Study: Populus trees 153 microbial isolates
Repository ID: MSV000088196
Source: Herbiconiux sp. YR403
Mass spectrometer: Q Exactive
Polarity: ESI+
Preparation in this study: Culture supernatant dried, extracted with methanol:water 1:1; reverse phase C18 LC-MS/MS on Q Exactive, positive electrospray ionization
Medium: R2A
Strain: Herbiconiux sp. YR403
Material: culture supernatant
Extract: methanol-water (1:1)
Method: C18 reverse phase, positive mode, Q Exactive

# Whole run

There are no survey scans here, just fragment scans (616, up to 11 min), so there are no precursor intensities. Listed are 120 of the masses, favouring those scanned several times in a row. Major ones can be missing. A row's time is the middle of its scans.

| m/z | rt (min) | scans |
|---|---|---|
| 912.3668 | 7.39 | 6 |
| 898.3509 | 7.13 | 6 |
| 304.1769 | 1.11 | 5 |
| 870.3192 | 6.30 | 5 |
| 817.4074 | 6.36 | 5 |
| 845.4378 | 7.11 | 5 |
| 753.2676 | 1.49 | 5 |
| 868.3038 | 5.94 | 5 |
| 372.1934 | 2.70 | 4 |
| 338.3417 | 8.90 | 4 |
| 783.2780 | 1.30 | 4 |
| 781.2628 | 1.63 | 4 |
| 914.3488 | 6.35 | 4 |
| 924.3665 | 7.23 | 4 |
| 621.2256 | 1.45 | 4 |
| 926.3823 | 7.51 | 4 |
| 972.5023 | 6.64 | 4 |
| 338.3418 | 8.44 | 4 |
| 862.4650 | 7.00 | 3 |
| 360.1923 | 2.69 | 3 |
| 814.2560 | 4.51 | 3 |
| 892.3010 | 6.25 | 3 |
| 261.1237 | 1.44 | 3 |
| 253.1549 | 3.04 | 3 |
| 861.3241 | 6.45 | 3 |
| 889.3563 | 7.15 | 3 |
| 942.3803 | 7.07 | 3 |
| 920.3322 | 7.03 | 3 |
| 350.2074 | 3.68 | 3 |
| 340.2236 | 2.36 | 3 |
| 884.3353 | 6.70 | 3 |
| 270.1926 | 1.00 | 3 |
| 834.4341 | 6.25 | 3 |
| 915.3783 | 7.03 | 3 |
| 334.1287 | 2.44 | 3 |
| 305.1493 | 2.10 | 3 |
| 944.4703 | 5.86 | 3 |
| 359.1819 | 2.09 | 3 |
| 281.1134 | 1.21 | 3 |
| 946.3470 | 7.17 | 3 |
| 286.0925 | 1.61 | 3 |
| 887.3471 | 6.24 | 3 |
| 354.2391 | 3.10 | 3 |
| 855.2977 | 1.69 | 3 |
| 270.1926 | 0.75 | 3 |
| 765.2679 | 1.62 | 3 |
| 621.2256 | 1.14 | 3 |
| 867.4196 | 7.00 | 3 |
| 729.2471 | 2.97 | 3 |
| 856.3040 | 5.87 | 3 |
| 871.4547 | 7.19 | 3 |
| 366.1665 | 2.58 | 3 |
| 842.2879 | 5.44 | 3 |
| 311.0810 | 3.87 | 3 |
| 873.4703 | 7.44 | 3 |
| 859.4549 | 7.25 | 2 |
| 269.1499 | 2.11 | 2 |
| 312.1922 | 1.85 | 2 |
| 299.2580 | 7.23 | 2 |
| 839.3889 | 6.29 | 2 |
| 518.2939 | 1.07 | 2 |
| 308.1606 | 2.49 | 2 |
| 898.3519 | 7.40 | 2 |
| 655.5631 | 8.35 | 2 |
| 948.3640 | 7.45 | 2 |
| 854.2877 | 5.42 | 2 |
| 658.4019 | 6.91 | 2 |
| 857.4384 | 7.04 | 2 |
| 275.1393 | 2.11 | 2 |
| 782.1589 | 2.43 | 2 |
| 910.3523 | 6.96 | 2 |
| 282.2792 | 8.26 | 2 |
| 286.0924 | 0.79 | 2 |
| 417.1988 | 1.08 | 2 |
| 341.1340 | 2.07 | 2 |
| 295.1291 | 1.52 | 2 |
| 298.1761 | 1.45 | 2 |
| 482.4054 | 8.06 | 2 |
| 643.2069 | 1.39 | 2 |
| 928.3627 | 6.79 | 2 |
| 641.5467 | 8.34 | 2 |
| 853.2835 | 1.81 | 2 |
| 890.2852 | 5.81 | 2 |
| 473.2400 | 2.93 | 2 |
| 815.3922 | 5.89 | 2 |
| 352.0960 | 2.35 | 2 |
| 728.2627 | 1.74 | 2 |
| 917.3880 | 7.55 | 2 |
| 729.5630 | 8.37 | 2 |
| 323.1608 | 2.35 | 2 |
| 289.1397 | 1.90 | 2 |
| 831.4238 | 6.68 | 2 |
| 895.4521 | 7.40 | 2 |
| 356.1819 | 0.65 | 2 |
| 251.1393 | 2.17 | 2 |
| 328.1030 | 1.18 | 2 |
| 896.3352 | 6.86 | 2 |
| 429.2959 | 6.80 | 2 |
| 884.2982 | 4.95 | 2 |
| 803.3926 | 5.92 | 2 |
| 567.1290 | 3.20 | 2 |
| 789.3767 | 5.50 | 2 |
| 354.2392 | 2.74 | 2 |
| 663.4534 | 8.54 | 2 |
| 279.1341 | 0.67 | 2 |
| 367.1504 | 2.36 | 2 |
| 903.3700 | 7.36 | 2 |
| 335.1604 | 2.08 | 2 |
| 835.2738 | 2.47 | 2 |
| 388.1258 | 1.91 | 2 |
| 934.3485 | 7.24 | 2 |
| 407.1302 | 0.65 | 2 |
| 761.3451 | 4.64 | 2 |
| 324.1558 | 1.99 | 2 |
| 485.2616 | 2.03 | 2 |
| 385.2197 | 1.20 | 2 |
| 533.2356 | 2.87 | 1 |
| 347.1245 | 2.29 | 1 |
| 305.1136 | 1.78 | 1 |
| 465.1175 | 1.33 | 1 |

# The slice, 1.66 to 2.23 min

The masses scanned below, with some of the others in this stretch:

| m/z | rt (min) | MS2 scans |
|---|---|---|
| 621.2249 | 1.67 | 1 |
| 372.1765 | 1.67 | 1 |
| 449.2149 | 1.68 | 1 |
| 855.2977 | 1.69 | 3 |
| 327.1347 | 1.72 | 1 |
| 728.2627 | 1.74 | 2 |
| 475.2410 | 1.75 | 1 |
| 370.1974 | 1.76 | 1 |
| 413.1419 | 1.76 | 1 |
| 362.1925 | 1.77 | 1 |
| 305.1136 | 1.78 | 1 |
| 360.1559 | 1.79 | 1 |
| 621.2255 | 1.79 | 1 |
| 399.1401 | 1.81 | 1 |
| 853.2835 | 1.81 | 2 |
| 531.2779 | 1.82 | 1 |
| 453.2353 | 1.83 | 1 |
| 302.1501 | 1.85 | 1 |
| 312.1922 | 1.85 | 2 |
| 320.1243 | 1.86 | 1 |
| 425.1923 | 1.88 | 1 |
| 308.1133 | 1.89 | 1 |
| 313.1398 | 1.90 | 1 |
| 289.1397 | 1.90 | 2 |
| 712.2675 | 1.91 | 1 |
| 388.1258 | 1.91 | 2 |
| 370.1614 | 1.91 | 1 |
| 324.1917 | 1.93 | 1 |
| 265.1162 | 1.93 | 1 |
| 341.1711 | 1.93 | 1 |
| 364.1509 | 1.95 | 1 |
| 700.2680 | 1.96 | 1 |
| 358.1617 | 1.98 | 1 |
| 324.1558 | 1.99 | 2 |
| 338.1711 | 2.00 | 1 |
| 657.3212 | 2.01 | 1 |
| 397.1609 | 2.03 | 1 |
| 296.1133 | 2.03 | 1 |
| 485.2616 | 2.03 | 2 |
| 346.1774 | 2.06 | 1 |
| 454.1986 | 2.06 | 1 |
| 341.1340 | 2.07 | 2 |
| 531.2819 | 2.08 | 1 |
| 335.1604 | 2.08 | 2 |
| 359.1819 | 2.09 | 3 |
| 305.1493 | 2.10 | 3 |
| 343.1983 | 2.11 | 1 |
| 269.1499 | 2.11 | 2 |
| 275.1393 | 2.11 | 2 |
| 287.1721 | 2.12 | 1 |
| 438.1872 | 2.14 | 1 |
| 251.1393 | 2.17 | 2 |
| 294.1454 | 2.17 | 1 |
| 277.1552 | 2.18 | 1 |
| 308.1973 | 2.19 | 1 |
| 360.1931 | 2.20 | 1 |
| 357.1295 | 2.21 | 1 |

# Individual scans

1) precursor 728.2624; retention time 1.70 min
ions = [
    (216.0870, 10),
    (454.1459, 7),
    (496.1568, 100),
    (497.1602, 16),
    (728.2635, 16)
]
Unknown.

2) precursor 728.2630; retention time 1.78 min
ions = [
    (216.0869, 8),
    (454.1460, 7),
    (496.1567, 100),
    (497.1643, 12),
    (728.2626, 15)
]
Unassigned.

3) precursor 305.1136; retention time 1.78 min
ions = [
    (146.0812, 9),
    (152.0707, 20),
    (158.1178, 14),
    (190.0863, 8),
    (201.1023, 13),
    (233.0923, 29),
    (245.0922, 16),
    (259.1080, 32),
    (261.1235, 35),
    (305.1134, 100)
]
The ion is C15H17N2O5+.
Assigned peaks: 305.1134: precursor; 261.1235: C14H17N2O3+ (loss of CO2); 259.1080: C14H15N2O3+ (loss of CH2O2); 245.0922: C13H13N2O3+ (loss of C2H4O2); 233.0923: C12H13N2O3+ (loss of C3H4O2); 201.1023: C12H13N2O+ (loss of C3H4O4); 190.0863: C11H12NO2+ (loss of C4H5NO3); 152.0707: C8H10NO2+ (loss of C7H7NO3); 146.0812: C6H12NO3+ (loss of C9H5NO2)

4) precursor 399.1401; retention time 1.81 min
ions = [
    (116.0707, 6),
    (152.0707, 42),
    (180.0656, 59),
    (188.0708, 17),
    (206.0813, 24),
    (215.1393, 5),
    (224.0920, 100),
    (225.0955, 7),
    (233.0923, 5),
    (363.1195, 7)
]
Ranked ion formulas (unconfirmed): C17H23N2O9+, score 0.88. The first would be C17H22N2O9 as [M+H]+. Assuming C17H23N2O9+: fragments: 363.1195 C17H19N2O7+, 233.0923 C12H13N2O3+, 224.0920 C11H14NO4+, 215.1393 C10H19N2O3+, 206.0813 C11H12NO3+, 188.0708 C11H10NO2+, 180.0656 C9H10NO3+, 152.0707 C8H10NO2+, 116.0707 C5H10NO2+.

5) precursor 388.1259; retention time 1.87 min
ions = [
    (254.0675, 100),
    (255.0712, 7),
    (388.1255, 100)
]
Tentatively Cc1cc2nc3c(=O)[nH]c(=O)nc-3n(CC(O)C(O)C(O)CO)c2cc1C#N or a related isomer (C17H17N5O6, [M+H]+). Likely class: Pteridines and derivatives.
Candidates for C17H17N5O6 [M+H]+, with the chance of each: Cc1cc2nc3c(=O)[nH]c(=O)nc-3n(CC(O)C(O)C(O)CO)c2cc1C#N 0.30; [C-]#[N+]c1cc2c(cc1C)nc1c(=O)[nH]c(=O)nc-1n2CC(O)C(O)C(O)CO 0.16; none of these 0.54
Assigned peaks: 388.1255: precursor; 254.0675: C12H8N5O2+ (loss of C5H10O4)

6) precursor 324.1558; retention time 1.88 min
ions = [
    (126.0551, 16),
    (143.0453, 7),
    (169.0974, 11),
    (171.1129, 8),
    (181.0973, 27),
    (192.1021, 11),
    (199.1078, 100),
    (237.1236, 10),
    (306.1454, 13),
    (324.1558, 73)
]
The ion is C15H22N3O5+.
Assigned peaks: 324.1558: precursor; 306.1454: C15H20N3O4+ (loss of H2O); 237.1236: C12H17N2O3+ (loss of C3H5NO2); 199.1078: C9H15N2O3+ (loss of C6H7NO2); 192.1021: C11H14NO2+ (loss of C4H8N2O3); 181.0973: C9H13N2O2+ (loss of C6H9NO3); 171.1129: C8H15N2O2+ (loss of C7H7NO3); 169.0974: C8H13N2O2+ (loss of C7H9NO3); 143.0453: C5H7N2O3+ (loss of C10H15NO2); 126.0551: C6H8NO2+ (loss of C9H14N2O3)

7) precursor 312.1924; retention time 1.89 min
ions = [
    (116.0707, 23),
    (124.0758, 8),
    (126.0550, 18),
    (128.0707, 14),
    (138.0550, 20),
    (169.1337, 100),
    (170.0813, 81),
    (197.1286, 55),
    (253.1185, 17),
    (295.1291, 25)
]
Tentative composition C15H26N3O4+.
Candidates for C15H25N3O4 [M+H]+, with the chance of each: Pro-Val-Pro, CC(C)C(NC(=O)C1CCCN1)C(=O)N1CCCC1C(=O)O 0.33; none of these 0.67
Assigned peaks: 253.1185: C12H17N2O4+ (loss of C3H9N); 197.1286: C10H17N2O2+ (loss of C5H9NO2); 170.0813: C8H12NO3+ (loss of C7H14N2O); 169.1337: C9H17N2O+ (loss of C6H9NO3); 138.0550: C7H8NO2+ (loss of C8H18N2O2); 128.0707: C6H10NO2+ (loss of C9H16N2O2); 126.0550: C6H8NO2+ (loss of C9H18N2O2); 124.0758: C7H10NO+ (loss of C8H16N2O3); 116.0707: C5H10NO2+ (loss of C10H16N2O2)

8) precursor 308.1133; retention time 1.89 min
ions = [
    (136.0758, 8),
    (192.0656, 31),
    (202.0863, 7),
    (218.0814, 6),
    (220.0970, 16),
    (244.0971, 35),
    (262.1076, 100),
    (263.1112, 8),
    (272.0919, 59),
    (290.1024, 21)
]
Ion C15H18NO6+, likely [M+H]+ of C15H17NO6; structure open.
Assigned peaks: 290.1024: C15H16NO5+ (loss of H2O); 272.0919: C15H14NO4+ (loss of 2 H2O); 262.1076: C14H16NO4+ (loss of CH2O2); 244.0971: C14H14NO3+ (loss of CH2O2 + H2O); 220.0970: C12H14NO3+ (loss of C3H4O3); 218.0814: C12H12NO3+ (loss of C3H6O3); 202.0863: C12H12NO2+ (loss of C3H6O4); 192.0656: C10H10NO3+ (loss of C5H8O3); 136.0758: C8H10NO+ (loss of C7H8O5)

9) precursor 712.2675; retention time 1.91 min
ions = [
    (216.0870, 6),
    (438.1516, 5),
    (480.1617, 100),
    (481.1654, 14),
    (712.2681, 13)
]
Not annotated.

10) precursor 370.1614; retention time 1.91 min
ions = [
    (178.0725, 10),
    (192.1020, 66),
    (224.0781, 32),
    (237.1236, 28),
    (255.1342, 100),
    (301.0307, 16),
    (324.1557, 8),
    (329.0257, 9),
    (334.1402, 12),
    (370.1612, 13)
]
Tentative composition C16H24N3O7+.
Assigned peaks: 370.1612: precursor; 334.1402: C16H20N3O5+ (loss of 2 H2O); 324.1557: C15H22N3O5+ (loss of CH2O2); 255.1342: C12H19N2O4+ (loss of C4H5NO3); 237.1236: C12H17N2O3+ (loss of C4H7NO4); 192.1020: C11H14NO2+ (loss of C5H10N2O5)

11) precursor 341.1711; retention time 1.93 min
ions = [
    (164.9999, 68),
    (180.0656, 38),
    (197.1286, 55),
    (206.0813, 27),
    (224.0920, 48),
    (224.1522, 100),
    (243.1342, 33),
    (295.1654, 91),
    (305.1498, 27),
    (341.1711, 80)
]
Tentative composition C16H25N2O6+.
Assigned peaks: 341.1711: precursor; 305.1498: C16H21N2O4+ (loss of 2 H2O); 295.1654: C15H23N2O4+ (loss of CH2O2); 243.1342: C11H19N2O4+ (loss of C5H6O2); 224.1522: C12H20N2O2+•; 224.0920: C11H14NO4+ (loss of C5H11NO2); 206.0813: C11H12NO3+ (loss of C5H13NO3); 197.1286: C10H17N2O2+ (loss of C6H8O4); 180.0656: C9H10NO3+ (loss of C7H15NO3)

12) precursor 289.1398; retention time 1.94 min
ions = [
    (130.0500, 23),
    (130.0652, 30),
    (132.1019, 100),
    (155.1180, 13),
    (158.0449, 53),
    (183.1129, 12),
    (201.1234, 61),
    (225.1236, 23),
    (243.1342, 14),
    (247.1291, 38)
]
Ion C12H21N2O6+, likely [M+H]+ of C12H20N2O6; structure open. Likely class: Carboxylic acids and derivatives.
Assigned peaks: 247.1291: C10H19N2O5+ (loss of C2H2O); 243.1342: C11H19N2O4+ (loss of CH2O2); 225.1236: C11H17N2O3+ (loss of CH2O2 + H2O); 201.1234: C9H17N2O3+ (loss of C3H4O3); 183.1129: C9H15N2O2+ (loss of C3H6O4); 158.0449: C6H8NO4+ (loss of C6H13NO2); 155.1180: C8H15N2O+ (loss of C4H6O5); 132.1019: C6H14NO2+ (loss of C6H7NO4); 130.0652: C9H8N+; 130.0500: C5H8NO3+ (loss of C7H13NO3)

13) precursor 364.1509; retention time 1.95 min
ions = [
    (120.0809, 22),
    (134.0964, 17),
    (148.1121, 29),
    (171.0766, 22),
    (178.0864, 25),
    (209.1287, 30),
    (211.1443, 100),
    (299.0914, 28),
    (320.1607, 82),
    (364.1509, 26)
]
Tentative composition C17H22N3O6+.
Candidates for C17H21N3O6 [M+H]+, with the chance of each: O=C(CNC(=O)OCc1ccccc1)NCC(=O)N1CCCC1C(=O)O 0.13; none of these 0.87
Assigned peaks: 364.1509: precursor; 320.1607: C16H22N3O4+ (loss of CO2); 211.1443: C11H19N2O2+ (loss of C6H3NO4); 209.1287: C11H17N2O2+ (loss of C6H5NO4); 178.0864: C10H12NO2+ (loss of C7H10N2O4); 171.0766: C7H11N2O3+ (loss of C10H11NO3); 148.1121: C10H14N+; 134.0964: C9H12N+; 120.0809: C8H10N+

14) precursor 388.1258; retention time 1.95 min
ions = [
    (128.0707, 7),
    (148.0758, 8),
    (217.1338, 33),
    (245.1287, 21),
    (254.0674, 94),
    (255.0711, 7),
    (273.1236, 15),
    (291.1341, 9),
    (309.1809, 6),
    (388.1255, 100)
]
Ion C17H18N5O6+, likely [M+H]+ of C17H17N5O6; structure open.
Candidates for C17H17N5O6 [M+H]+, with the chance of each: Cc1cc2nc3c(=O)[nH]c(=O)nc-3n(CC(O)C(O)C(O)CO)c2cc1C#N 0.30; [C-]#[N+]c1cc2c(cc1C)nc1c(=O)[nH]c(=O)nc-1n2CC(O)C(O)C(O)CO 0.16; none of these 0.54
Assigned peaks: 388.1255: precursor; 273.1236: C15H17N2O3+ (loss of C2HN3O3); 254.0674: C12H8N5O2+ (loss of C5H10O4); 245.1287: C14H17N2O2+ (loss of C3HN3O4); 148.0758: C9H10NO+; 128.0707: C6H10NO2+

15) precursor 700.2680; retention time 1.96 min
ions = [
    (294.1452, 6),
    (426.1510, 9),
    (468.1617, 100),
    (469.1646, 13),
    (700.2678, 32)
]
Ranked ion formulas (unconfirmed): C35H40F2N3O10+, score 0.81. The first would be C35H39F2N3O10 as [M+H]+.

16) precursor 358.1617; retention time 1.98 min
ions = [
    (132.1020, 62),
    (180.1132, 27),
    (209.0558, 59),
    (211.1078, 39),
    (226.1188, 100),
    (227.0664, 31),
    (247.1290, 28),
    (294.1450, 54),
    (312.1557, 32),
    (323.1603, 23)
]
Ion C15H24N3O7+, likely [M+H]+ of C15H23N3O7; structure open.
Assigned peaks: 312.1557: C14H22N3O5+ (loss of CH2O2); 294.1450: C14H20N3O4+ (loss of CH2O2 + H2O); 247.1290: C10H19N2O5+ (loss of C5H5NO2); 227.0664: C9H11N2O5+ (loss of C6H13NO2); 226.1188: C10H16N3O3+ (loss of C5H8O4); 211.1078: C10H15N2O3+ (loss of C5H9NO4); 209.0558: C9H9N2O4+ (loss of C6H15NO3); 180.1132: C9H14N3O+ (loss of C6H10O6); 132.1020: C6H14NO2+

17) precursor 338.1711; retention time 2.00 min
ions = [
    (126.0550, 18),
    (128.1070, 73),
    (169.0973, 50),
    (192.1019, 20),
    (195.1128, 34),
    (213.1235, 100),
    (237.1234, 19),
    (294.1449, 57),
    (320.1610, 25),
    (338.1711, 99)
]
Ion C16H24N3O5+, likely [M+H]+ of C16H23N3O5; structure open.
Assigned peaks: 338.1711: precursor; 320.1610: C16H22N3O4+ (loss of H2O); 294.1449: C14H20N3O4+ (loss of C2H4O); 237.1234: C12H17N2O3+ (loss of C4H7NO2); 213.1235: C10H17N2O3+ (loss of C6H7NO2); 195.1128: C10H15N2O2+ (loss of C6H9NO3); 192.1019: C11H14NO2+ (loss of C5H10N2O3); 169.0973: C8H13N2O2+ (loss of C8H11NO3); 128.1070: C7H14NO+; 126.0550: C6H8NO2+

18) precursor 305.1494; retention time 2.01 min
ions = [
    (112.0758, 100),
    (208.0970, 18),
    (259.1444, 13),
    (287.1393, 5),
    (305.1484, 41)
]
The ion is C16H21N2O4+. Likely class: Carboxylic acids and derivatives.
Assigned peaks: 305.1484: precursor; 287.1393: C16H19N2O3+ (loss of H2O); 259.1444: C15H19N2O2+ (loss of CH2O2); 208.0970: C11H14NO3+ (loss of C5H7NO); 112.0758: C6H10NO+ (loss of C10H11NO3)

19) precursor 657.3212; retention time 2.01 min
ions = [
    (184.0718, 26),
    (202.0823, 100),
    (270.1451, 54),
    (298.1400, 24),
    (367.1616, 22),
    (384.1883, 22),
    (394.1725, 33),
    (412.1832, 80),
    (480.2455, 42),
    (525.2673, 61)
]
Tentative composition C30H46N6NaO9+.
Assigned peaks: 367.1616: C16H23N4O6+; 298.1400: C13H20N3O5+; 270.1451: C12H20N3O4+; 202.0823: C7H12N3O4+; 184.0718: C7H10N3O3+

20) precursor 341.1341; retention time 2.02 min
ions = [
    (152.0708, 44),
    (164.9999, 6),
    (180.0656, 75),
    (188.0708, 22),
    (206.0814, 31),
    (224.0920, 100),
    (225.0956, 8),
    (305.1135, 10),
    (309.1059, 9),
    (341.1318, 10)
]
Ion C15H21N2O7+, likely [M+H]+ of C15H20N2O7; structure open.
Assigned peaks: 341.1318: precursor; 305.1135: C15H17N2O5+ (loss of 2 H2O); 224.0920: C11H14NO4+ (loss of C4H7NO3); 206.0814: C11H12NO3+ (loss of C4H9NO4); 188.0708: C11H10NO2+ (loss of C4H11NO5); 180.0656: C9H10NO3+ (loss of C6H11NO4); 152.0708: C8H10NO2+ (loss of C7H11NO5)

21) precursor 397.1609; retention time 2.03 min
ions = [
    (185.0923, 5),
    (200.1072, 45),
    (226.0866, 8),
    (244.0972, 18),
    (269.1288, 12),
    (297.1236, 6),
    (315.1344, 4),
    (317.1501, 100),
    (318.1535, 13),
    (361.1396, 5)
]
Tentative composition C18H25N2O8+. Another ion of the same compound would help confirm this.
Assigned peaks: 361.1396: C18H21N2O6+ (loss of 2 H2O); 317.1501: C17H21N2O4+ (loss of CH4O4); 315.1344: C17H19N2O4+; 297.1236: C17H17N2O3+; 269.1288: C16H17N2O2+; 244.0972: C14H14NO3+ (loss of C4H11NO5); 200.1072: C13H14NO+ (loss of C5H11NO7); 185.0923: C8H13N2O3+

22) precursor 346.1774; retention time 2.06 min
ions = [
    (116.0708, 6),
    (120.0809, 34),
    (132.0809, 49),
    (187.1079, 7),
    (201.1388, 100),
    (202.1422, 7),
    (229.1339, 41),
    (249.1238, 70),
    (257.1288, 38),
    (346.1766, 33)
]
Ranked ion formulas (unconfirmed): C18H24N3O4+, score 0.61. The first would be C18H23N3O4 as [M+H]+. Assuming C18H24N3O4+: peaks explained: 257.1288 C15H17N2O2+, 249.1238 C13H17N2O3+, 229.1339 C14H17N2O+, 201.1388 C13H17N2+, 187.1079 C8H15N2O3+, 132.0809 C9H10N+, 120.0809 C8H10N+, 116.0708 C5H10NO2+.

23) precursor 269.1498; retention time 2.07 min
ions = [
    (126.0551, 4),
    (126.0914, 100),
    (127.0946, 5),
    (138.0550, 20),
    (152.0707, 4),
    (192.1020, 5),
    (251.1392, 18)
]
The ion is C13H21N2O4+.
Assigned peaks: 251.1392: C13H19N2O3+ (loss of H2O); 192.1020: C11H14NO2+ (loss of C2H7NO2); 152.0707: C8H10NO2+ (loss of C5H11NO2); 138.0550: C7H8NO2+ (loss of C6H13NO2); 126.0914: C7H12NO+ (loss of C6H9NO3); 126.0551: C6H8NO2+ (loss of C7H13NO2)

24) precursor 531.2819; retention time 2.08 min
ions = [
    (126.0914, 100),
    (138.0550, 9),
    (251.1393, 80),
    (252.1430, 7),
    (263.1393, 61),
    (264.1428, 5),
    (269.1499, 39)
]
Ranked ion formulas (unconfirmed): C27H39N4O7+, score 0.21. By mass alone: 138.0550 C7H8NO2+, 126.0914 C7H12NO+.

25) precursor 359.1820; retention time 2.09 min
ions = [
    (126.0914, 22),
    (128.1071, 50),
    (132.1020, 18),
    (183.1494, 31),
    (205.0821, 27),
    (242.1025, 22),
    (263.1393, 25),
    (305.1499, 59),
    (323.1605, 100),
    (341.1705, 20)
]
Ion C16H27N2O7+, likely [M+H]+ of C16H26N2O7; structure open.
Assigned peaks: 341.1705: C16H25N2O6+ (loss of H2O); 323.1605: C16H23N2O5+ (loss of 2 H2O); 305.1499: C16H21N2O4+ (loss of 3 H2O); 263.1393: C14H19N2O3+; 242.1025: C11H16NO5+ (loss of C5H11NO2); 205.0821: C7H13N2O5+ (loss of C9H14O2); 183.1494: C10H19N2O+ (loss of C6H8O6); 132.1020: C6H14NO2+; 128.1071: C7H14NO+; 126.0914: C7H12NO+

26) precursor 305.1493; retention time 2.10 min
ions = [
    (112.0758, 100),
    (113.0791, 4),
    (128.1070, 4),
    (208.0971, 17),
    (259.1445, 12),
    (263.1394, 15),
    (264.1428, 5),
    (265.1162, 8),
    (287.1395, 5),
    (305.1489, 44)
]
Ion C16H21N2O4+, likely [M+H]+ of C16H20N2O4; structure open.
Candidates for C16H20N2O4 [M+H]+, with the chance of each: CC(=O)N1CCCC1C(=O)NC(Cc1ccccc1)C(=O)O 0.11; none of these 0.89
Assigned peaks: 305.1489: precursor; 287.1395: C16H19N2O3+ (loss of H2O); 263.1394: C14H19N2O3+ (loss of C2H2O); 259.1445: C15H19N2O2+ (loss of CH2O2); 208.0971: C11H14NO3+ (loss of C5H7NO); 128.1070: C7H14NO+ (loss of C9H7NO3); 112.0758: C6H10NO+ (loss of C10H11NO3)

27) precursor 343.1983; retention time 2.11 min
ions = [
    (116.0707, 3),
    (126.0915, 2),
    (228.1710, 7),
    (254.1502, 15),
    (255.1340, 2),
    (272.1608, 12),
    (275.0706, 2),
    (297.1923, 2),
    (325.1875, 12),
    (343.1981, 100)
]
Tentative composition C15H27N4O5+.
Assigned peaks: 343.1981: precursor; 325.1875: C15H25N4O4+ (loss of H2O); 297.1923: C14H25N4O3+ (loss of CH2O2); 272.1608: C12H22N3O4+ (loss of C3H5NO); 255.1340: C12H19N2O4+ (loss of C3H8N2O); 254.1502: C12H20N3O3+ (loss of C3H7NO2); 228.1710: C11H22N3O2+ (loss of C4H5NO3); 126.0915: C7H12NO+; 116.0707: C5H10NO2+

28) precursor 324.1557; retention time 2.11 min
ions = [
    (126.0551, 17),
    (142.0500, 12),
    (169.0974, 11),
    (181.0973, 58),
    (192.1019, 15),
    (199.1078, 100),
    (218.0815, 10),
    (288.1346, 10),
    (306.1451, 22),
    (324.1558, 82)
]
The ion is C15H22N3O5+.
Assigned peaks: 324.1558: precursor; 306.1451: C15H20N3O4+ (loss of H2O); 288.1346: C15H18N3O3+ (loss of 2 H2O); 218.0815: C12H12NO3+ (loss of C3H10N2O2); 199.1078: C9H15N2O3+ (loss of C6H7NO2); 192.1019: C11H14NO2+ (loss of C4H8N2O3); 181.0973: C9H13N2O2+ (loss of C6H9NO3); 169.0974: C8H13N2O2+ (loss of C7H9NO3); 142.0500: C6H8NO3+ (loss of C9H14N2O2); 126.0551: C6H8NO2+ (loss of C9H14N2O3)

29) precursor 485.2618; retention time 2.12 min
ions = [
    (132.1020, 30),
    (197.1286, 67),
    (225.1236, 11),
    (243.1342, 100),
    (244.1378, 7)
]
Tentative composition C22H37N4O8+.
Assigned peaks: 243.1342: C11H19N2O4+; 225.1236: C11H17N2O3+; 197.1286: C10H17N2O2+; 132.1020: C6H14NO2+

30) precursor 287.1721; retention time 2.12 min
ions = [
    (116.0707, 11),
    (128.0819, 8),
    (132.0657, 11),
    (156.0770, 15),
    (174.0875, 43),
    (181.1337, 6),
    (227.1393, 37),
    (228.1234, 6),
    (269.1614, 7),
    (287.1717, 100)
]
Ion C12H23N4O4+, likely [M+H]+ of C12H22N4O4; structure open. Likely class: Carboxylic acids and derivatives.
Assigned peaks: 287.1717: precursor; 269.1614: C12H21N4O3+ (loss of H2O); 228.1234: C11H18NO4+ (loss of CH5N3); 227.1393: C11H19N2O3+ (loss of CH4N2O); 181.1337: C10H17N2O+ (loss of C2H6N2O3); 174.0875: C6H12N3O3+ (loss of C6H11NO); 156.0770: C6H10N3O2+ (loss of C6H13NO2); 132.0657: C5H10NO3+ (loss of C7H13N3O); 128.0819: C5H10N3O+ (loss of C7H13NO3); 116.0707: C5H10NO2+ (loss of C7H13N3O2)

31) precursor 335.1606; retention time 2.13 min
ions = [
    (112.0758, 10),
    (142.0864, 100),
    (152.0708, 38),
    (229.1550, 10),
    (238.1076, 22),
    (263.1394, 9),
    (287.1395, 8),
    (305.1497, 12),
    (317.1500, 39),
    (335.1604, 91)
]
Ion C17H23N2O5+, likely [M+H]+ of C17H22N2O5; structure open.
Assigned peaks: 335.1604: precursor; 317.1500: C17H21N2O4+ (loss of H2O); 305.1497: C16H21N2O4+ (loss of CH2O); 287.1395: C16H19N2O3+ (loss of CH4O2); 263.1394: C14H19N2O3+ (loss of C3H4O2); 238.1076: C12H16NO4+ (loss of C5H7NO); 152.0708: C8H10NO2+ (loss of C9H13NO3); 142.0864: C7H12NO2+ (loss of C10H11NO3); 112.0758: C6H10NO+

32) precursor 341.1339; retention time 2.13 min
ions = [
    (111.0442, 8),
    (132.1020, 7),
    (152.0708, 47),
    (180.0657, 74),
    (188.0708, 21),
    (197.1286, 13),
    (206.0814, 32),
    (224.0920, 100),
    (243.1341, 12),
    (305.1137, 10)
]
Ion C15H21N2O7+, likely [M+H]+ of C15H20N2O7; structure open.
Assigned peaks: 305.1137: C15H17N2O5+ (loss of 2 H2O); 243.1341: C11H19N2O4+ (loss of C4H2O3); 224.0920: C11H14NO4+ (loss of C4H7NO3); 206.0814: C11H12NO3+ (loss of C4H9NO4); 197.1286: C10H17N2O2+ (loss of C5H4O5); 188.0708: C11H10NO2+ (loss of C4H11NO5); 180.0657: C9H10NO3+ (loss of C6H11NO4); 152.0708: C8H10NO2+ (loss of C7H11NO5); 132.1020: C6H14NO2+; 111.0442: C6H7O2+

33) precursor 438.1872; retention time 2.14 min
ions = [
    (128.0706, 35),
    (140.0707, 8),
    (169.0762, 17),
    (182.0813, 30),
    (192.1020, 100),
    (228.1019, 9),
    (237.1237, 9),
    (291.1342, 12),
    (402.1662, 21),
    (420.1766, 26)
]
Ion C20H28N3O8+, likely [M+H]+ of C20H27N3O8; structure open.
Assigned peaks: 420.1766: C20H26N3O7+ (loss of H2O); 402.1662: C20H24N3O6+ (loss of 2 H2O); 291.1342: C15H19N2O4+ (loss of C5H9NO4); 237.1237: C12H17N2O3+; 228.1019: C14H14NO2+; 192.1020: C11H14NO2+; 182.0813: C9H12NO3+; 169.0762: C11H9N2+; 140.0707: C7H10NO2+; 128.0706: C6H10NO2+

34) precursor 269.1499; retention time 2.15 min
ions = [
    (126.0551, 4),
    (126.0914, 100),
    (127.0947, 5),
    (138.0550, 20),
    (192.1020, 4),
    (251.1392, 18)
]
Ion C13H21N2O4+, likely [M+H]+ of C13H20N2O4; structure open.
Assigned peaks: 251.1392: C13H19N2O3+ (loss of H2O); 192.1020: C11H14NO2+ (loss of C2H7NO2); 138.0550: C7H8NO2+ (loss of C6H13NO2); 126.0914: C7H12NO+ (loss of C6H9NO3); 126.0551: C6H8NO2+ (loss of C7H13NO2)

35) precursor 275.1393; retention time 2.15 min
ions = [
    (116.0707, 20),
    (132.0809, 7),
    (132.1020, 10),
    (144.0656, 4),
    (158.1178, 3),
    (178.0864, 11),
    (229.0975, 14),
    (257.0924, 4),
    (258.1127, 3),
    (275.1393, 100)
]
Ion C15H19N2O3+, likely [M+H]+ of C15H18N2O3; structure open.
Candidates for C15H18N2O3 [M+H]+, with the chance of each: O=C(O)C1CCCN1C(=O)C1Cc2ccccc2CN1 0.12; O=C(O)C1Cc2ccccc2CN1C(=O)C1CCCN1 0.06; none of these 0.82
Assigned peaks: 275.1393: precursor; 258.1127: C15H16NO3+ (loss of NH3); 229.0975: C13H13N2O2+ (loss of C2H6O); 178.0864: C10H12NO2+ (loss of C5H7NO); 144.0656: C6H10NO3+ (loss of C9H9N); 132.1020: C6H14NO2+ (loss of C9H5NO); 132.0809: C9H10N+ (loss of C6H9NO3); 116.0707: C5H10NO2+ (loss of C10H9NO)

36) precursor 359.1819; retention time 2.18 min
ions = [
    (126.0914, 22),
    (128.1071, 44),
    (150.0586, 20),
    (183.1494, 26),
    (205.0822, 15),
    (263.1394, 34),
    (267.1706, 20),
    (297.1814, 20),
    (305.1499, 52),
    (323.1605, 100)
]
Ion C16H27N2O7+, likely [M+H]+ of C16H26N2O7; structure open.
Assigned peaks: 323.1605: C16H23N2O5+ (loss of 2 H2O); 305.1499: C16H21N2O4+ (loss of 3 H2O); 297.1814: C15H25N2O4+ (loss of CH2O3); 267.1706: C14H23N2O3+ (loss of C2H4O4); 263.1394: C14H19N2O3+; 205.0822: C7H13N2O5+ (loss of C9H14O2); 183.1494: C10H19N2O+ (loss of C6H8O6); 128.1071: C7H14NO+; 126.0914: C7H12NO+

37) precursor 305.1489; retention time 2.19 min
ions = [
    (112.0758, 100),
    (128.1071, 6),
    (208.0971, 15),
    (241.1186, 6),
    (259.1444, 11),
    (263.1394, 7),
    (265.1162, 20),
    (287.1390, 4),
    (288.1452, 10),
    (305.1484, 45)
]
Ion C16H21N2O4+, likely [M+H]+ of C16H20N2O4; structure open.
Candidates for C16H20N2O4 [M+H]+, with the chance of each: CC(=O)N1CCCC1C(=O)NC(Cc1ccccc1)C(=O)O 0.11; CC(=O)NC(Cc1ccccc1)C(=O)N1CCCC1C(=O)O 0.04; none of these 0.85
Assigned peaks: 305.1484: precursor; 287.1390: C16H19N2O3+ (loss of H2O); 263.1394: C14H19N2O3+ (loss of C2H2O); 259.1444: C15H19N2O2+ (loss of CH2O2); 241.1186: C11H17N2O4+ (loss of C5H4); 208.0971: C11H14NO3+ (loss of C5H7NO); 128.1071: C7H14NO+ (loss of C9H7NO3); 112.0758: C6H10NO+ (loss of C10H11NO3)

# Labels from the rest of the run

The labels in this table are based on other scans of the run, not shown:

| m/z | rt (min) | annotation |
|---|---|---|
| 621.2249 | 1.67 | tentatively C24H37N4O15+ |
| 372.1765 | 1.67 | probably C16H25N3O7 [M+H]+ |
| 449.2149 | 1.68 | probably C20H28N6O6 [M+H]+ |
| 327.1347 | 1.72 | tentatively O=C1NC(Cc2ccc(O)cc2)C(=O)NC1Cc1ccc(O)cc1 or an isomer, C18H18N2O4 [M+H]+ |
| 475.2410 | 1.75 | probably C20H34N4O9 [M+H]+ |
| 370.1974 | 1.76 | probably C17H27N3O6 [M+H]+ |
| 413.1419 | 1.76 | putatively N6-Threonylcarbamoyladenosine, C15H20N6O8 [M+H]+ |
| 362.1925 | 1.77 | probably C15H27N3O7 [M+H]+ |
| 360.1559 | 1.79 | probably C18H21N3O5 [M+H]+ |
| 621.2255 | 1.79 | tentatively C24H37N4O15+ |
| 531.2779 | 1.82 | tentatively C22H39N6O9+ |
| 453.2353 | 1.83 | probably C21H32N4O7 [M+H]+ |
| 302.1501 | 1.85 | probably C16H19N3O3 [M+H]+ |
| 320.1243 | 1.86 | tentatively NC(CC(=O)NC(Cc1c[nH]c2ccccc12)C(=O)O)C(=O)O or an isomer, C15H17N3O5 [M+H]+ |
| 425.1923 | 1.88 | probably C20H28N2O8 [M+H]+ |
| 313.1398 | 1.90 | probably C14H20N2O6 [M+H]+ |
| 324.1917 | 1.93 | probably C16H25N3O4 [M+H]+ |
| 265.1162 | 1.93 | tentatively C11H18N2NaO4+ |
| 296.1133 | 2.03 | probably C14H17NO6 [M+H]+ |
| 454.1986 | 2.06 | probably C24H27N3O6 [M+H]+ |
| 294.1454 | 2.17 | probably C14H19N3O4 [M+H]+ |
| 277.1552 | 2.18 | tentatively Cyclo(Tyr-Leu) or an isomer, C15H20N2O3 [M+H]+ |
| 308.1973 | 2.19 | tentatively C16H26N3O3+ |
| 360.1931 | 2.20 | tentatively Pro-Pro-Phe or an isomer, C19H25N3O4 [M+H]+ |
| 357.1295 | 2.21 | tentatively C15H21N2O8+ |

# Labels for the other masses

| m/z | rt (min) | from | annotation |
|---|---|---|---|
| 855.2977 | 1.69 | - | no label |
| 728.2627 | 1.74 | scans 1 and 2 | no label |
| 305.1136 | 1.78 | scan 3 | C15H17N2O5+ |
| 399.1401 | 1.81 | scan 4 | no label |
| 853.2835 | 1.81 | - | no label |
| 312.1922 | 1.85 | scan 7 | tentatively C15H26N3O4+ |
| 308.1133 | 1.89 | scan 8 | probably C15H17NO6 [M+H]+ |
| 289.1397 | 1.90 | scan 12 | probably C12H20N2O6 [M+H]+ |
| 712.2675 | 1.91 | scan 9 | no label |
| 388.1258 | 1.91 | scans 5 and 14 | tentatively Cc1cc2nc3c(=O)[nH]c(=O)nc-3n(CC(O)C(O)C(O)CO)c2cc1C#N or an isomer, C17H17N5O6 [M+H]+ |
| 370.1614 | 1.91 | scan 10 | tentatively C16H24N3O7+ |
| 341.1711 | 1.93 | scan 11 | tentatively C16H25N2O6+ |
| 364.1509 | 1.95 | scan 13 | tentatively C17H22N3O6+ |
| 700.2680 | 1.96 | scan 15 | no label |
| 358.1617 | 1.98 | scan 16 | probably C15H23N3O7 [M+H]+ |
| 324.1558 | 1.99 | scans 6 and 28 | C15H22N3O5+ |
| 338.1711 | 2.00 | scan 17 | probably C16H23N3O5 [M+H]+ |
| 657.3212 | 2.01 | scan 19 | tentatively C30H46N6NaO9+ |
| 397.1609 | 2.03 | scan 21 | tentatively C18H25N2O8+ |
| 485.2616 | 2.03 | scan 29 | tentatively C22H37N4O8+ |
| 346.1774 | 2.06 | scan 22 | no label |
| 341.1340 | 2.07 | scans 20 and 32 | probably C15H20N2O7 [M+H]+ |
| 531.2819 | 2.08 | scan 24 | no label |
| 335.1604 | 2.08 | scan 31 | probably C17H22N2O5 [M+H]+ |
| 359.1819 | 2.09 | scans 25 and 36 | probably C16H26N2O7 [M+H]+ |
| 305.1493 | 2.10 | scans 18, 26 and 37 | probably C16H20N2O4 [M+H]+ |
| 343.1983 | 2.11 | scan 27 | tentatively C15H27N4O5+ |
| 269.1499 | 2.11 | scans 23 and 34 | probably C13H20N2O4 [M+H]+ |
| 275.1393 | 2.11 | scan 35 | probably C15H18N2O3 [M+H]+ |
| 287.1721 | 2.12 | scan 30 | probably C12H22N4O4 [M+H]+ |
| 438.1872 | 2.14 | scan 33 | probably C20H27N3O8 [M+H]+ |
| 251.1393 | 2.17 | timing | probably [M+H-H2O]+ of the molecule that gives 269.1499 (C13H20N2O4) |

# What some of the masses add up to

- At 2.11 min, 2 masses probably come from one molecule, C13H20N2O4: 269.1499 [M+H]+ and 251.1393 [M+H-H2O]+.